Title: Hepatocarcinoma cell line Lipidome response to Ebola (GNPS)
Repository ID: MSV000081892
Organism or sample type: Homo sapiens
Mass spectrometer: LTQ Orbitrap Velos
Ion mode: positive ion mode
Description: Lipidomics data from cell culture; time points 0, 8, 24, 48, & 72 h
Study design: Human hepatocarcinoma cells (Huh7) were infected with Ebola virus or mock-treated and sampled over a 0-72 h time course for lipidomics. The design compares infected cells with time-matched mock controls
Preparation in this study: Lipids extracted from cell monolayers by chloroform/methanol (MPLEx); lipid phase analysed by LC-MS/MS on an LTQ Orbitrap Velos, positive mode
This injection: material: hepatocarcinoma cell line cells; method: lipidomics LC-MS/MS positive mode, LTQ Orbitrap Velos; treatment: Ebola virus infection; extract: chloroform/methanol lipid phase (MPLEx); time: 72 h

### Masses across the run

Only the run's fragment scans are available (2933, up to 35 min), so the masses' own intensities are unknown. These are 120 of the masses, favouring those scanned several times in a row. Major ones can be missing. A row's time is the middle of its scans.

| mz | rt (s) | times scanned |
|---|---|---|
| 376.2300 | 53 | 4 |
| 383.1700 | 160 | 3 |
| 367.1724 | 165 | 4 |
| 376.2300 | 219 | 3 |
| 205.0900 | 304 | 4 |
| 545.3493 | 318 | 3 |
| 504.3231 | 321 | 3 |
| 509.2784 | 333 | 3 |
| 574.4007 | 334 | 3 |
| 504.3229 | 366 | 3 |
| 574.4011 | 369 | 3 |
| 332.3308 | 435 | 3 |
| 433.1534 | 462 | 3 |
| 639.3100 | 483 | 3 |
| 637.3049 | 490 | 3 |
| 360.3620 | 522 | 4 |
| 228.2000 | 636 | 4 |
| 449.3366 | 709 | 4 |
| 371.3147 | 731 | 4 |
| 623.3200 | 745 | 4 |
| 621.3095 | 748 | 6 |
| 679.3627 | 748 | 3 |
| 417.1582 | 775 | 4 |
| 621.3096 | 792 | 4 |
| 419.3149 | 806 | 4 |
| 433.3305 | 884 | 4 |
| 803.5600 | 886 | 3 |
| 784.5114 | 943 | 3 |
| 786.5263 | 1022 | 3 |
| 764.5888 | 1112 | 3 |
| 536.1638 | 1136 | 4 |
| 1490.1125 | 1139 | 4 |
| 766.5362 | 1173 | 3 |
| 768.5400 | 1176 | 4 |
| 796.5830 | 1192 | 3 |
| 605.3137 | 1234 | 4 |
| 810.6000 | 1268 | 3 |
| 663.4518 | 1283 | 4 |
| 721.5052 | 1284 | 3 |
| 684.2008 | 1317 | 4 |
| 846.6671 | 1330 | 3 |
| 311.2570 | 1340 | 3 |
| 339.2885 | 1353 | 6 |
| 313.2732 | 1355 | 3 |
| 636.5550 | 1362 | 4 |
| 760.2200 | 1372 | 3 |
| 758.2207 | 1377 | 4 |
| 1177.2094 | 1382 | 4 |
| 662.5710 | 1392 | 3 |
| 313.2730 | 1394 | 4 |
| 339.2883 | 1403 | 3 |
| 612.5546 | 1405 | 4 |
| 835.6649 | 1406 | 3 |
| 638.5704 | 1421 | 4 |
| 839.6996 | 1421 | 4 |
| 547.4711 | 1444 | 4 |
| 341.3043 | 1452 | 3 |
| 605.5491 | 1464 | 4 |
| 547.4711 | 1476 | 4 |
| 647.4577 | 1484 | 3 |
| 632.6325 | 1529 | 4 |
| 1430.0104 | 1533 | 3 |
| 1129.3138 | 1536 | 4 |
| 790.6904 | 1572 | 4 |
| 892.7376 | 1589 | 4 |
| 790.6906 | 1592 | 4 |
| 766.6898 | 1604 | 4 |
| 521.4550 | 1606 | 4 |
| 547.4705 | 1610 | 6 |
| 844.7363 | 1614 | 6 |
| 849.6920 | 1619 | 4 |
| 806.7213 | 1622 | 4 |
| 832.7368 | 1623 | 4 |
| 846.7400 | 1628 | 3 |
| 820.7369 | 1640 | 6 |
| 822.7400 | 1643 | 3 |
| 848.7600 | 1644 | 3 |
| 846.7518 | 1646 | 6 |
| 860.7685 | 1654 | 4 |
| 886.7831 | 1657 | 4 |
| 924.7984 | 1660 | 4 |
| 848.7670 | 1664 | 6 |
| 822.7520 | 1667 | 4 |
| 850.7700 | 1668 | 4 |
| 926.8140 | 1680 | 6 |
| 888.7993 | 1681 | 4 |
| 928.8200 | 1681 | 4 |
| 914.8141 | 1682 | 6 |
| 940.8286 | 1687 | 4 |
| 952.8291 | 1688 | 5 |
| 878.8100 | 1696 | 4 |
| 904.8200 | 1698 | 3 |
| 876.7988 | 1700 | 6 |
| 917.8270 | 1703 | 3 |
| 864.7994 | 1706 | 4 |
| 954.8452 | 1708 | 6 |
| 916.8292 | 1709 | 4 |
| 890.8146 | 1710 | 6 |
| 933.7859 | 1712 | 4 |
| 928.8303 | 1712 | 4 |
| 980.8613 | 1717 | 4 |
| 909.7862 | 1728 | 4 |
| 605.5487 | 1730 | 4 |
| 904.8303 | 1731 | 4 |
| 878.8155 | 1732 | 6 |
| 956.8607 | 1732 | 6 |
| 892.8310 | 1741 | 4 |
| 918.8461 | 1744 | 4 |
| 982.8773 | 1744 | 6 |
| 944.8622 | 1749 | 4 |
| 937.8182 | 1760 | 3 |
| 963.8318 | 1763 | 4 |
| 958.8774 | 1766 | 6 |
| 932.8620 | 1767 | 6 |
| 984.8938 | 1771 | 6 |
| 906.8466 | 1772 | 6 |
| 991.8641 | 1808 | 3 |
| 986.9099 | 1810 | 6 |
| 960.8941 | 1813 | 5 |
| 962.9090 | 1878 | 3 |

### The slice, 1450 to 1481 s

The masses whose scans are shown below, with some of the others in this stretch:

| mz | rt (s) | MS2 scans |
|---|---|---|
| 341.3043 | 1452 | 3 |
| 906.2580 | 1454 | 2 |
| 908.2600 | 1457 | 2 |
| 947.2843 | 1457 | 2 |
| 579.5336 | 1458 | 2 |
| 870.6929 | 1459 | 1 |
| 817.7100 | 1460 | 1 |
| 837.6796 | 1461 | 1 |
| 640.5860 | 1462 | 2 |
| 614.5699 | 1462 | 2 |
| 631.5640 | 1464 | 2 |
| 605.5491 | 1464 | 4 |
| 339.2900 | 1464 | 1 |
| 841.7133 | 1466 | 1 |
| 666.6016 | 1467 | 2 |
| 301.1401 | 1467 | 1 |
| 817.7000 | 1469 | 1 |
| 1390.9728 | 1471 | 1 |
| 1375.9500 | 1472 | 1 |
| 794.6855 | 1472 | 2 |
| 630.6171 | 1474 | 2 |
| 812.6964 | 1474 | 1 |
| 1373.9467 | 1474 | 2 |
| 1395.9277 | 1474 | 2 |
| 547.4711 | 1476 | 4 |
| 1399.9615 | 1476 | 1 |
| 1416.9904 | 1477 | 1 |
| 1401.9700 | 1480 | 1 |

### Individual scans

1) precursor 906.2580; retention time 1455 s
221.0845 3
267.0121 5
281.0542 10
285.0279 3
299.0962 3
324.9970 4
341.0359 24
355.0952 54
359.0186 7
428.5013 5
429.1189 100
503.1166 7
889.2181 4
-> Reads as siloxane background ion. This scan alone may not settle the call.

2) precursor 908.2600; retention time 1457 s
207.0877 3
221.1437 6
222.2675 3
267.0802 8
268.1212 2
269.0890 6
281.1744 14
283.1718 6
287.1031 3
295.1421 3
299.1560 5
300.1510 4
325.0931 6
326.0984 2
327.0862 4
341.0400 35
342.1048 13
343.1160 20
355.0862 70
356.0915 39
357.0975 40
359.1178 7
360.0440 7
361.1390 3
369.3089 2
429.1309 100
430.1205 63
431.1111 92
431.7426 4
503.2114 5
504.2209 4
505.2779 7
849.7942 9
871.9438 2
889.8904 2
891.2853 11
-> Reads as siloxane background ion. This scan alone may not settle the call.

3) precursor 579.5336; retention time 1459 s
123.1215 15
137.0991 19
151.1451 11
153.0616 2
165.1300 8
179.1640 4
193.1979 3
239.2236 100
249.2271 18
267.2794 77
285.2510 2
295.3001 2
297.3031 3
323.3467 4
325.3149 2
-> Composition C37H71O4+; not identified further. This scan alone may not settle the call.

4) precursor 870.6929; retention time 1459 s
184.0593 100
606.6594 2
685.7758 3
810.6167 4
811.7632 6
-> Best ion formula, uncertain: C50H97NO8P+. This scan alone may not settle the call.

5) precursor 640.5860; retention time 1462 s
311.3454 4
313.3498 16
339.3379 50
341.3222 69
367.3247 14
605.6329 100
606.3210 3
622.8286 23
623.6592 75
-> Best ion formula, uncertain: C39H78NO5+. Much of the strong signal is not assigned to this ion.

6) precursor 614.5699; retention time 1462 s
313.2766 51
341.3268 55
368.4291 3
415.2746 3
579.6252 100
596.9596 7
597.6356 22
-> Best ion formula, uncertain: C37H76NO5+. This scan alone may not settle the call.

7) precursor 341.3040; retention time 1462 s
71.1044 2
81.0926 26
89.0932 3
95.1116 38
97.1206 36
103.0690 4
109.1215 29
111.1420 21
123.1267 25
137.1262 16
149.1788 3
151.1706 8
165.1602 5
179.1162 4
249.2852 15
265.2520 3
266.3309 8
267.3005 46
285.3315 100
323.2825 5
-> Composition C21H41O3+; not identified further. This scan alone may not settle the call. Much of the strong signal is not assigned to this ion.

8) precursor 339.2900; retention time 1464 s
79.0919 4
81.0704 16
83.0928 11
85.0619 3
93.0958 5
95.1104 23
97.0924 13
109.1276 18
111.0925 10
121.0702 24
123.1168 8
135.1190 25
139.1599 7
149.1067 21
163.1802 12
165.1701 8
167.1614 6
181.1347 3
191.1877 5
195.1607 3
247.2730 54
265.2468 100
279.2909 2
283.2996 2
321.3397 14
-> Best ion formula, uncertain: C21H39O3+. This scan alone may not settle the call. Much of the strong signal is not assigned to this ion.

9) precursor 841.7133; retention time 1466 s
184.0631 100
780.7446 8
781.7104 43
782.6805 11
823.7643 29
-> Likely the lipid SM 44:2;O2 (C49H97N2O6P, [M+H]+). This scan alone may not settle the call.
Fragment ions:
- 184.0631: C11H8N2O+•
- 782.6805: C47H93NO5P+ loss of C2H5NO

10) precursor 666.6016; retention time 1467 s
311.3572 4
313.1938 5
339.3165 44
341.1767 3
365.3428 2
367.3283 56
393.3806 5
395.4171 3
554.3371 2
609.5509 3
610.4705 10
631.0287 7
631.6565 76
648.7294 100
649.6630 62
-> Composition C41H80NO5+; not identified further. This scan alone may not settle the call. Much of the strong signal is not assigned to this ion.

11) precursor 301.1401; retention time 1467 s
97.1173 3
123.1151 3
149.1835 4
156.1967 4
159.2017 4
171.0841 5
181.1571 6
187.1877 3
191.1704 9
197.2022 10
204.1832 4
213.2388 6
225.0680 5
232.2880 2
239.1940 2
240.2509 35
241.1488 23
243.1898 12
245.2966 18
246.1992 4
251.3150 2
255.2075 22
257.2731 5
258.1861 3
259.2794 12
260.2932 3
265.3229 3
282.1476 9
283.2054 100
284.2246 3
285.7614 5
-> Composition C16H22NaO4+; not identified further. Another ion of the same compound would help confirm this. Much of the strong signal is not assigned to this ion.

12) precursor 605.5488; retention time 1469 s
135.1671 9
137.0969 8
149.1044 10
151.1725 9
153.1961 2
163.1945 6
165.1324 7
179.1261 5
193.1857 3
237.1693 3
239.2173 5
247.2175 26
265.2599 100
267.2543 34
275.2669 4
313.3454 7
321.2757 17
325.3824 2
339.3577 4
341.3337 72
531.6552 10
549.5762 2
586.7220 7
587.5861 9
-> Composition C39H73O4+; not identified further. This scan alone may not settle the call. Much of the strong signal is not assigned to this ion.

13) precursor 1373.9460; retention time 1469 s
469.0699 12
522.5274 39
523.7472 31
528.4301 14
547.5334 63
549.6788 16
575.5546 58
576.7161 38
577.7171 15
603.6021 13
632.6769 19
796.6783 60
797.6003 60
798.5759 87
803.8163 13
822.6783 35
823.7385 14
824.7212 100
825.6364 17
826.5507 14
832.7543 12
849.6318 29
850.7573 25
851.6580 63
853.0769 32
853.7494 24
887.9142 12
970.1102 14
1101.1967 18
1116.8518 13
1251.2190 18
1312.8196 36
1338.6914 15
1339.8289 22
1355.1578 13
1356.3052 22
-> Best ion formula, uncertain: C75H139O17P2+. Another ion of the same compound would help confirm this. Much of the strong signal is not assigned to this ion.

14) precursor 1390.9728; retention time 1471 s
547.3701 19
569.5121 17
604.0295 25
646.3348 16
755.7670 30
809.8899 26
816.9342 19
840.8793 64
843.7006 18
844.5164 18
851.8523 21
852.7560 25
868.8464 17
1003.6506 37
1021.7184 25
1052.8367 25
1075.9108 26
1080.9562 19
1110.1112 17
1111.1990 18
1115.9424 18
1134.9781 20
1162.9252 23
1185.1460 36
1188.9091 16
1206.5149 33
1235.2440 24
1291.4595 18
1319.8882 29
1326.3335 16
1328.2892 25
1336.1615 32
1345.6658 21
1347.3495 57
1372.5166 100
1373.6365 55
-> Best ion formula, uncertain: C75H142NO17P2+. Another ion of the same compound would help confirm this.

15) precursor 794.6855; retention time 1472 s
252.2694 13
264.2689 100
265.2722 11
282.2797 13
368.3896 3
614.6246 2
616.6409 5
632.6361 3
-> Likely formula C48H93NO8 ([M+H-H2O]+, ion C48H92NO7+). Class: Sphingolipids.
Fragment ions:
- 252.2694: C17H34N+
- 264.2689: C18H34N+
- 282.2797: C18H36NO+
- 616.6409: C42H82NO+

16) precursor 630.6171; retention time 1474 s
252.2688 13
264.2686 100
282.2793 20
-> Tentatively the lipid Cer 42:2;O2 (C42H81NO3, [M+H-H2O]+).
Fragment ions:
- 252.2688: C17H34N+
- 264.2686: C18H34N+
- 282.2793: C18H36NO+

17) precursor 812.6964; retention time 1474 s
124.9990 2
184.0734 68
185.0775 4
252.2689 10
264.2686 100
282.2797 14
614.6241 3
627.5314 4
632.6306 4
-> Level 3: HexCer 18:1;O2/24:0 | C48H93NO8 | [M+H]+.
Fragment ions:
- 252.2689: C17H34N+
- 264.2686: C18H34N+
- 282.2797: C18H36NO+

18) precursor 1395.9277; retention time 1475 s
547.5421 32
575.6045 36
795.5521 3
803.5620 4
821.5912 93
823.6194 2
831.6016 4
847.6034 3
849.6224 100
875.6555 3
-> Best ion formula, uncertain: C75H138NaO17P2+. This scan alone may not settle the call. Much of the strong signal is not assigned to this ion.

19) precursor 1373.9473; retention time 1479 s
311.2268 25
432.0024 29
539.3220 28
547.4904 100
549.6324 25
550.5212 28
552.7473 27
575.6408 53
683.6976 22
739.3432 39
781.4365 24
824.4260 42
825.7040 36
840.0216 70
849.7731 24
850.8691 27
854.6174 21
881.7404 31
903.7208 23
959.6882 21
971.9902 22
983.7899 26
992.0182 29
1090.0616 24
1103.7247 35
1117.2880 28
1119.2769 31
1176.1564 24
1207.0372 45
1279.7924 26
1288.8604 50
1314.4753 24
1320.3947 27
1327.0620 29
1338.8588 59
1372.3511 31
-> Best ion formula, uncertain: C75H139O17P2+. Another ion of the same compound would help confirm this.

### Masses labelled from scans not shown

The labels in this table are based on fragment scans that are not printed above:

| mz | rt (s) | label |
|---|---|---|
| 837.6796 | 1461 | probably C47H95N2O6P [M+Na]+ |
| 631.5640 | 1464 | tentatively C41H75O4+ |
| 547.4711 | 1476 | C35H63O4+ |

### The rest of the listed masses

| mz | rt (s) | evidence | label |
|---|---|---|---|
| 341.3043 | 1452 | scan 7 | probably C21H41O3+ (the spectrum may be mixed) |
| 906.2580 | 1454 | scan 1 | probably a siloxane background ion |
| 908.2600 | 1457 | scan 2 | probably a siloxane background ion |
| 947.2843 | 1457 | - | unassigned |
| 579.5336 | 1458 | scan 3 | probably C37H71O4+ |
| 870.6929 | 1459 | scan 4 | tentatively C50H97NO8P+ |
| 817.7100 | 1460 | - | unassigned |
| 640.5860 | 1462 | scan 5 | tentatively C39H78NO5+ (the spectrum may be mixed) |
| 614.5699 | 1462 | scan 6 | tentatively C37H76NO5+ |
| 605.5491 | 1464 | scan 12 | probably C39H73O4+ (the spectrum may be mixed) |
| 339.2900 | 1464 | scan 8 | tentatively C21H39O3+ (the spectrum may be mixed) |
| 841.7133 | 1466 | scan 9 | likely SM 44:2;O2, C49H97N2O6P [M+H]+ |
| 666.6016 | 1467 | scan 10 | probably C41H80NO5+ (the spectrum may be mixed) |
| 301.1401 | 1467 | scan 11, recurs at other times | probably C16H22NaO4+ (the spectrum may be mixed) (perhaps background, or a peak's tail) |
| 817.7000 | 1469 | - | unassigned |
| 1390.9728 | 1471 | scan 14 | tentatively C75H142NO17P2+ |
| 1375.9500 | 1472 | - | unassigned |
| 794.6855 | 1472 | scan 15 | probably C48H93NO8 [M+H-H2O]+ |
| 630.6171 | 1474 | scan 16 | tentatively Cer 42:2;O2, C42H81NO3 [M+H-H2O]+ |
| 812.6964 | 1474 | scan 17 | HexCer 18:1;O2/24:0, C48H93NO8 [M+H]+ |
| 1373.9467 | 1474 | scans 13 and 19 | tentatively C75H139O17P2+ (the spectrum may be mixed) |
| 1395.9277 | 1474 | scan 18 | tentatively C75H138NaO17P2+ (the spectrum may be mixed) |
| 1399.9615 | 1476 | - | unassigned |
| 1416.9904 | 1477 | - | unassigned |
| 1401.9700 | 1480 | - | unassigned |